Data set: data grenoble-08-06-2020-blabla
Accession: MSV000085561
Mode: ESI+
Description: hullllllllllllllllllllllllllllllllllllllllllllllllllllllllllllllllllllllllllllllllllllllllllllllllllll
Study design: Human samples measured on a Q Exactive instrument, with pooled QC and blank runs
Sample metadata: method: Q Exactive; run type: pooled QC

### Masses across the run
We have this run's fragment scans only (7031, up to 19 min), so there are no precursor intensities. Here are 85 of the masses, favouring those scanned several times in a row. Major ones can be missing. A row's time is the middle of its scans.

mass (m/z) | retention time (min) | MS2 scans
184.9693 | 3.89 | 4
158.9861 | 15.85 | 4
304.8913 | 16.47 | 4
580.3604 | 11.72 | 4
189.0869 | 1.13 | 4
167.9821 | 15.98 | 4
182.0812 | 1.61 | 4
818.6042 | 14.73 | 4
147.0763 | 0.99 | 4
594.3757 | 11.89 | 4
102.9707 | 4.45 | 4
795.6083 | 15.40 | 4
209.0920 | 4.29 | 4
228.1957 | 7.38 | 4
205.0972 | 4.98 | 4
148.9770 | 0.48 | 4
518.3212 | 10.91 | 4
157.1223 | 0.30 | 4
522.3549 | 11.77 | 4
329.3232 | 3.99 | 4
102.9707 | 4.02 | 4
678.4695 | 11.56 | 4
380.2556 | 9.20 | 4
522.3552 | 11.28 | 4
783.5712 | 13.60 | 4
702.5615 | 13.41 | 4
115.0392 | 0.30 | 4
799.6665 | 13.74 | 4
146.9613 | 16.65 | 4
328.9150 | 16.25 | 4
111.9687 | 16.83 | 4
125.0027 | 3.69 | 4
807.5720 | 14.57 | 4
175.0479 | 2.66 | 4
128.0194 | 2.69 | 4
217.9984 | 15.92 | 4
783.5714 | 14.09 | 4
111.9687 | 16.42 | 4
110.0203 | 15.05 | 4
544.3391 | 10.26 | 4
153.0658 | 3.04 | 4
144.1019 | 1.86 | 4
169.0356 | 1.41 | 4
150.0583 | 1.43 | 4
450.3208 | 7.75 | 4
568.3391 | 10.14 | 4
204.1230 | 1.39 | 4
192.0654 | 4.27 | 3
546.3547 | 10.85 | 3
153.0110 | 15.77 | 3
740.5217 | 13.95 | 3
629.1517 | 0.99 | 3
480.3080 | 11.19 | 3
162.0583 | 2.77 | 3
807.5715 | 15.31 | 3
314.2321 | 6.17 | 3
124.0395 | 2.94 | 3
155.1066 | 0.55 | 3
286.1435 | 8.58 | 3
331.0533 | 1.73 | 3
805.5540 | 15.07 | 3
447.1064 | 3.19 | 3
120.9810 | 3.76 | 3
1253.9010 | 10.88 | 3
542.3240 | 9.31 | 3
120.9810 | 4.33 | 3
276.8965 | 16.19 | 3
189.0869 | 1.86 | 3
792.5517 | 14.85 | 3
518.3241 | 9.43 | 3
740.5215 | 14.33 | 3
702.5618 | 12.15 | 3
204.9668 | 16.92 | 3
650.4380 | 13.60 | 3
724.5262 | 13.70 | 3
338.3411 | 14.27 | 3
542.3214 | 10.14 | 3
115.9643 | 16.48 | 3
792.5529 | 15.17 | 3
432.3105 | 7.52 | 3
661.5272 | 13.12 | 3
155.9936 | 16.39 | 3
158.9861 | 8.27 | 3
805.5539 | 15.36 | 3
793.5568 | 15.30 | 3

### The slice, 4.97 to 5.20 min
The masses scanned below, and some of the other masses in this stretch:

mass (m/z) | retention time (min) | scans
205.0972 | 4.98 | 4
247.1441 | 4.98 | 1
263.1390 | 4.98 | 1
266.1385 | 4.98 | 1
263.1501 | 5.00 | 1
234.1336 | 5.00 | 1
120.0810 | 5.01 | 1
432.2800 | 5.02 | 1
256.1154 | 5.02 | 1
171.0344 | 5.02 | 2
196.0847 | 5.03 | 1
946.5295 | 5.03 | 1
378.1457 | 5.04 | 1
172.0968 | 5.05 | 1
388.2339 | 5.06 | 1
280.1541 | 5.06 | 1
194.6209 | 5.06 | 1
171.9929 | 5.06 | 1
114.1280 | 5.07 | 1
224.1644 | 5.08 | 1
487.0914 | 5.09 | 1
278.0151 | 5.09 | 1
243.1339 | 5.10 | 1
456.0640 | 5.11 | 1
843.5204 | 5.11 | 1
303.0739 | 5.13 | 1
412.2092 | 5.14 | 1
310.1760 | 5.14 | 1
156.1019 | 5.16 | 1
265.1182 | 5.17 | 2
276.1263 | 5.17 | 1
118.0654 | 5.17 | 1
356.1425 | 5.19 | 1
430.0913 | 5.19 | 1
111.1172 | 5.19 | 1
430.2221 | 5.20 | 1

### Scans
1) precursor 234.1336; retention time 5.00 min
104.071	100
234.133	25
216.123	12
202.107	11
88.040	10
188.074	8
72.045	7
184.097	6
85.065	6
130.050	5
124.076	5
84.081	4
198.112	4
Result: [M+H]+ of C10H19NO5; best candidate, uncertain: Methyl pantothenate, COC(=O)CCNC(=O)C(O)C(C)(C)CO. (p = 0.64). Likely class: Carboxylic acids and derivatives.
Chance of each structure for C10H19NO5 [M+H]+:
  Methyl pantothenate, COC(=O)CCNC(=O)C(O)C(C)(C)CO 0.64
  something else 0.36
Annotated peaks:
  72.045 C3H6NO+
  84.081 C5H10N+
  85.065 C5H9O+
  88.040 C3H6NO2+
  104.071 C4H10NO2+
  124.076 C7H10NO+
  130.050 C5H8NO3+
  184.097 C9H14NO3+
  198.112 C10H16NO3+ loss of 2 H2O
  202.107 C9H16NO4+ loss of CH4O
  216.123 C10H18NO4+ loss of H2O
  234.133 C10H20NO5+ precursor

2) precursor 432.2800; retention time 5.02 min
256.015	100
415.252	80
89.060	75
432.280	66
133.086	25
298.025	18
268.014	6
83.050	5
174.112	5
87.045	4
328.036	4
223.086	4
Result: Ion formula probably C18H42NO10+.

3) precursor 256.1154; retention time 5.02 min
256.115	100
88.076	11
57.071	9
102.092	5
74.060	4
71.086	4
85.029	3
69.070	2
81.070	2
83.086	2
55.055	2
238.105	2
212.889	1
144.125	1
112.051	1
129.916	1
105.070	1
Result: Comes out with scan 1, and the two masses fit one molecule, C10H19NO5, as [M+H]+ there and [M+Na]+ here. [M+Na]+ of C10H19NO5; best candidate, uncertain: Methyl pantothenate, COC(=O)CCNC(=O)C(O)C(C)(C)CO. (p = 0.59). Likely class: Carboxylic acids and derivatives. This ion alone may not settle the call.
Annotated peaks:
  55.055 C4H7+
  57.071 C4H9+
  69.070 C5H9+
  71.086 C5H11+
  74.060 C3H8NO+
  81.070 C6H9+
  83.086 C6H11+
  85.029 C4H5O2+
  88.076 C4H10NO+
  102.092 C5H12NO+
  105.070 C8H9+
  238.105 C10H17NNaO4+ loss of H2O
  256.115 C10H19NNaO5+ precursor

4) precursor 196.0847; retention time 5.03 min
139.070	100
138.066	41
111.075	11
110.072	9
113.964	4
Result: Low-mass fragments fit 138.066 C6H8N3O+, 110.072 C5H8N3+.

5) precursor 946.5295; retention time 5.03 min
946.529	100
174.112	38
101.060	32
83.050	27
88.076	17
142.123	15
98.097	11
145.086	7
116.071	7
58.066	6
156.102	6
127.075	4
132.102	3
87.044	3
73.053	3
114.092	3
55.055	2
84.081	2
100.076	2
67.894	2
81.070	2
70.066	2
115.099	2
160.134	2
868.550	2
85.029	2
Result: Ion formula probably C46H80N3O15S+. (p = 0.54).
Chance of each structure for C46H79N3O15S [M+H]+:
  COC1C(O)CC(=O)OC(C)CC=CC=CC(OC2CCC(N(C)C)C(C)O2)C(C)CC(CC2NC(C(=O)O)CS2)C1OC1OC(C)C(OC2CC(C)(O)C(O)C(C)O2)C(N(C)C)C1O 0.29
  something else 0.71
Annotated peaks:
  55.055 C4H7+
  58.066 C3H8N+
  70.066 C4H8N+
  81.070 C6H9+
  83.050 C5H7O+
  84.081 C5H10N+
  85.029 C4H5O2+
  87.044 C4H7O2+
  88.076 C4H10NO+
  98.097 C6H12N+
  100.076 C5H10NO+
  101.060 C5H9O2+
  114.092 C6H12NO+
  116.071 C5H10NO2+
  127.075 C7H11O2+
  132.102 C6H14NO2+
  142.123 C8H16NO+
  145.086 C7H13O3+
  156.102 C8H14NO2+
  160.134 C8H18NO2+
  174.112 C8H16NO3+
  946.529 C46H80N3O15S+ precursor

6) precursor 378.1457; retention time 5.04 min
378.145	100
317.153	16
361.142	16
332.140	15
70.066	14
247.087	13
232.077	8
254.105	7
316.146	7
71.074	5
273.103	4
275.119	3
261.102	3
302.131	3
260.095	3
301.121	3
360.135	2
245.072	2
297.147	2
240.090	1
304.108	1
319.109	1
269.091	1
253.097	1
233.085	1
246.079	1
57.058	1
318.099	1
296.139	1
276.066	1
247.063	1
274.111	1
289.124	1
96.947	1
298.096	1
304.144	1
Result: Likely Levofloxacin N-oxide, CC1COc2c(N3CC[N+](C)([O-])CC3)c(F)cc3c(=O)c(C(=O)O)cn1c23 (C18H20FN3O5, [M+H]+). (p = 0.83). Likely class: Quinolines and derivatives.
Chance of each structure for C18H20FN3O5 [M+H]+:
  Levofloxacin N-oxide, CC1COc2c(N3CC[N+](C)([O-])CC3)c(F)cc3c(=O)c(C(=O)O)cn1c23 0.83
  CC1COc2c(N3CCN(C)CC3)c(F)cc3c2[N+]1([O-])C=C(C(=O)O)C3=O 0.05
  something else 0.12
Annotated peaks:
  70.066 C4H8N+
  245.072 C16H9N2O+
  247.087 C16H11N2O+
  260.095 C17H12N2O+•
  261.102 C17H13N2O+
  273.103 C15H14FN2O2+
  289.124 C17H18FO3+ loss of CH3N3O2
  301.121 C13H18FN2O5+ loss of C5H3N
  302.131 C16H17FN3O2+ loss of C2H4O3
  316.146 C17H19FN3O2+ loss of CH2O3
  319.109 C16H16FN2O4+ loss of C2H5NO
  378.145 C18H21FN3O5+ precursor

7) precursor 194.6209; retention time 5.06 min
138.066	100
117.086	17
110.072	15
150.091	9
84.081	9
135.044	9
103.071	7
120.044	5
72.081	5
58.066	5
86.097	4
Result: Not annotated.

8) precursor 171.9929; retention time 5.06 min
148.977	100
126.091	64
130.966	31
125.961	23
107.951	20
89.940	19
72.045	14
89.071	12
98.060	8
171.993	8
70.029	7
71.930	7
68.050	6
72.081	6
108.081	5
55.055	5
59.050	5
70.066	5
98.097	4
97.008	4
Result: Probably not a sample metabolite as such: iron adduct ion, FeC4H8N2O2+. (p = 0.90)

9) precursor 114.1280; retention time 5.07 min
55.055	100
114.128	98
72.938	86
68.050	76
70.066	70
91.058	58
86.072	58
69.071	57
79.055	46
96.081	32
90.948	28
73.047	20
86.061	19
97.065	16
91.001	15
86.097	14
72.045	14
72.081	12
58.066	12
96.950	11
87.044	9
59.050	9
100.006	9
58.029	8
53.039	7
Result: Ion formula probably C7H16N+.

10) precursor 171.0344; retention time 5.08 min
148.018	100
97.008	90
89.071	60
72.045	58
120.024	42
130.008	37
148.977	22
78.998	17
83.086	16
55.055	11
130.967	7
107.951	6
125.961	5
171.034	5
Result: No confident match or formula.

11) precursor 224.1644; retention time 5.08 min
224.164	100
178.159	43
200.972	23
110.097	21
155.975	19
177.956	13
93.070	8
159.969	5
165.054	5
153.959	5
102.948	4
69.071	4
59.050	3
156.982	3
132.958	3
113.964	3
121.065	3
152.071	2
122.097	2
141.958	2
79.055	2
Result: C13H22NO2+; most likely C13H21NO2 as [M+H]+. No structure assigned. (p = 0.70). Likely class: Carboxylic acids and derivatives.
Annotated peaks:
  59.050 C3H7O+
  69.071 C5H9+
  79.055 C6H7+
  93.070 C7H9+
  110.097 C7H12N+
  121.065 C8H9O+
  122.097 C8H12N+
  152.071 C8H10NO2+ loss of C5H12
  178.159 C12H20N+ loss of CH2O2
  224.164 C13H22NO2+ precursor

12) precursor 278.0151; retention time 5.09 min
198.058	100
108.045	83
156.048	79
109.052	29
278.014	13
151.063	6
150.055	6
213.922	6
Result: [M+H]+ of C9H11NO5S2; best candidate, uncertain: 3-(methylthio)acetaminophen sulfate, CSc1cc(NC(C)=O)ccc1OS(=O)(=O)O. (p = 0.58). Likely class: Organic sulfuric acids and derivatives.
Chance of each structure for C9H11NO5S2 [M+H]+:
  3-(methylthio)acetaminophen sulfate, CSc1cc(NC(C)=O)ccc1OS(=O)(=O)O 0.58
  something else 0.42
Annotated peaks:
  108.045 C6H6NO+
  109.052 C6H7NO+•
  150.055 C8H8NO2+
  156.048 C7H10NOS+
  198.058 C9H12NO2S+ loss of SO3
  278.014 C9H12NO5S2+ precursor

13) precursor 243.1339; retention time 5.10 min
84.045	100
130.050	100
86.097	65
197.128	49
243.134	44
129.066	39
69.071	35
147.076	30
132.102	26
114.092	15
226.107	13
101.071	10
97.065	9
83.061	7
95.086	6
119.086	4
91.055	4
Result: C11H19N2O4+; most likely C11H18N2O4 as [M+H]+. No structure assigned. (p = 0.71). Likely class: Carboxylic acids and derivatives.
Annotated peaks:
  69.071 C5H9+
  83.061 C4H7N2+
  84.045 C4H6NO+
  86.097 C5H12N+
  91.055 C7H7+
  95.086 C7H11+
  97.065 C6H9O+
  101.071 C4H9N2O+
  114.092 C6H12NO+
  119.086 C9H11+
  129.066 C5H9N2O2+
  130.050 C5H8NO3+
  132.102 C6H14NO2+
  147.076 C5H11N2O3+ loss of C6H8O
  197.128 C10H17N2O2+ loss of CH2O2
  226.107 C11H16NO4+ loss of NH3
  243.134 C11H19N2O4+ precursor

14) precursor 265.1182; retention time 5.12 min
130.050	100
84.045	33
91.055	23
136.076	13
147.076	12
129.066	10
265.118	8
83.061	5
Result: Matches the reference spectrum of Phenylacetylglutamine. Formula C13H16N2O4, ion [M+H]+, structure NC(=O)CCC(NC(=O)Cc1ccccc1)C(=O)O. Class: Organic acids and derivatives > Carboxylic acids and derivatives.
Annotated peaks:
  83.061 C4H7N2+
  84.045 C4H6NO+
  91.055 C7H7+ benzyl/tropylium
  129.066 C5H9N2O2+
  130.050 C5H8NO3+ from *C(CCC(N)=O)C(=O)O
  136.076 C8H10NO+ from *NC(=O)Cc1ccccc1
  147.076 C5H11N2O3+ from *NC(CCC(N)=O)C(=O)O
  265.118 C13H17N2O4+ precursor

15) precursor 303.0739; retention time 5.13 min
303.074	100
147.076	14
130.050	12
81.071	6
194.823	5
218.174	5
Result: Comes out with scan 14, and the two masses fit one molecule, C13H16N2O4, as [M+H]+ there and [M+K]+ here. Likely Phenylacetylglutamine, NC(=O)CCC(NC(=O)Cc1ccccc1)C(=O)O (C13H16N2O4, [M+K]+). (p = 0.89). Likely class: Carboxylic acids and derivatives. This ion alone may not settle the call.
Annotated peaks:
  81.071 C6H9+
  130.050 C5H8NO3+ from *C(CCC(N)=O)C(=O)O
  147.076 C5H11N2O3+ from *NC(CCC(N)=O)C(=O)O
  303.074 C13H16KN2O4+ precursor

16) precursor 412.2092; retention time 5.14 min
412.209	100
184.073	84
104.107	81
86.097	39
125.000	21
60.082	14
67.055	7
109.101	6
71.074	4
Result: Tentatively the lipid LPC 9:1;O (C17H34NO8P, [M+H]+). (p = 0.76).
Annotated peaks:
  60.082 C3H10N+
  67.055 C5H7+
  86.097 C5H12N+
  104.107 C5H14NO+
  109.101 C8H13+
  125.000 C2H6O4P+
  184.073 C5H15NO4P+
  412.209 C17H35NO8P+ precursor

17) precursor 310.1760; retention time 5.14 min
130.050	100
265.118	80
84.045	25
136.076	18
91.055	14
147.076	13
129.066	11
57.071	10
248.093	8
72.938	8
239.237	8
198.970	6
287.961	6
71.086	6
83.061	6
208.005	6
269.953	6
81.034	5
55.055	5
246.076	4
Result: C15H24N3O4+; most likely C15H20N2O4 as [M+NH4]+. No structure assigned. (p = 0.78). Likely class: Carboxylic acids and derivatives.
Chance of each structure for C15H20N2O4 [M+NH4]+:
  Phenyl-butyryl-glutamine, NC(=O)CCC(NC(=O)CCCc1ccccc1)C(=O)O 0.14
  something else 0.86
Annotated peaks:
  55.055 C4H7+
  57.071 C4H9+
  71.086 C5H11+
  81.034 C5H5O+
  83.061 C4H7N2+
  84.045 C4H6NO+
  91.055 C7H7+
  129.066 C5H9N2O2+
  130.050 C5H8NO3+
  136.076 C8H10NO+
  147.076 C5H11N2O3+

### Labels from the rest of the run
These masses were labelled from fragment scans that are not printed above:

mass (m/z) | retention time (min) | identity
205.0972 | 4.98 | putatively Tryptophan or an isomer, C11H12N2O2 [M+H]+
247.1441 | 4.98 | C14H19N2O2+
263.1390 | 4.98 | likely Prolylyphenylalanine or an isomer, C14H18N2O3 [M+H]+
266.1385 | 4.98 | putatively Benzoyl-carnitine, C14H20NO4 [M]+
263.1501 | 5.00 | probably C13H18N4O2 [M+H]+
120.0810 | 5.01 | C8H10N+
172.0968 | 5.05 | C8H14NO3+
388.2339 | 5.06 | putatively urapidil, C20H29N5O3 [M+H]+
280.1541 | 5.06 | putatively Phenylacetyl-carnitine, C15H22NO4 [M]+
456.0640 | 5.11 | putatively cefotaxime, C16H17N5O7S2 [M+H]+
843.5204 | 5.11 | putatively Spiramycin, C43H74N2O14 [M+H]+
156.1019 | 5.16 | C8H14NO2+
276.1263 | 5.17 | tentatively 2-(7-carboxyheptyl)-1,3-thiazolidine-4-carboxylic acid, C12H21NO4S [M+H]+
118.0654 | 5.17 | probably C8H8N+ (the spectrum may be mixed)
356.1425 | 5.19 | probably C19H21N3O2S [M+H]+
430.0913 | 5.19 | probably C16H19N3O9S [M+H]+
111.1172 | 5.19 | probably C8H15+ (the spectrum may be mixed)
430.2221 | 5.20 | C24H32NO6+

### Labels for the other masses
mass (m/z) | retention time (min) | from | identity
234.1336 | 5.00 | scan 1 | tentatively Methyl pantothenate, C10H19NO5 [M+H]+
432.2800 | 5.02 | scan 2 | tentatively C18H42NO10+
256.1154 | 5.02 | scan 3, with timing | probably [M+Na]+ of the molecule that gives 234.1336 (tentatively Methyl pantothenate)
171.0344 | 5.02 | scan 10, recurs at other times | no label (perhaps background, or a peak's tail)
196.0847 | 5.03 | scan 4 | no label
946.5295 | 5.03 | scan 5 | tentatively C46H80N3O15S+
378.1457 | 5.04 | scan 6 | likely Levofloxacin N-oxide, C18H20FN3O5 [M+H]+
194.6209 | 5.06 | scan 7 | no label
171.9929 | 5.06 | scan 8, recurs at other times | probably an iron adduct ion (perhaps background, or a peak's tail)
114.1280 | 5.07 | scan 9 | tentatively C7H16N+
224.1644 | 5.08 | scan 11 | probably C13H21NO2 [M+H]+
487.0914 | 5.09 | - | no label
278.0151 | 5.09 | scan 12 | tentatively 3-(methylthio)acetaminophen sulfate, C9H11NO5S2 [M+H]+
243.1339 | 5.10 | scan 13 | probably C11H18N2O4 [M+H]+
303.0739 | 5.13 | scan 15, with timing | probably [M+K]+ of the molecule that gives 265.1182 (putatively Phenylacetylglutamine)
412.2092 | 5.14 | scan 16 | tentatively LPC 9:1;O, C17H34NO8P [M+H]+
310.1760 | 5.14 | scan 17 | probably C15H20N2O4 [M+NH4]+
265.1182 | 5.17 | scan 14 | putatively Phenylacetylglutamine, C13H16N2O4 [M+H]+

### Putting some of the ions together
- At 5.00 min, 2 masses probably come from one molecule, tentatively Methyl pantothenate (C10H19NO5): 234.1336 [M+H]+ and 256.1154 [M+Na]+.
- At 5.17 min, 2 masses probably come from one molecule, putatively Phenylacetylglutamine (C13H16N2O4): 265.1182 [M+H]+ and 303.0739 [M+K]+.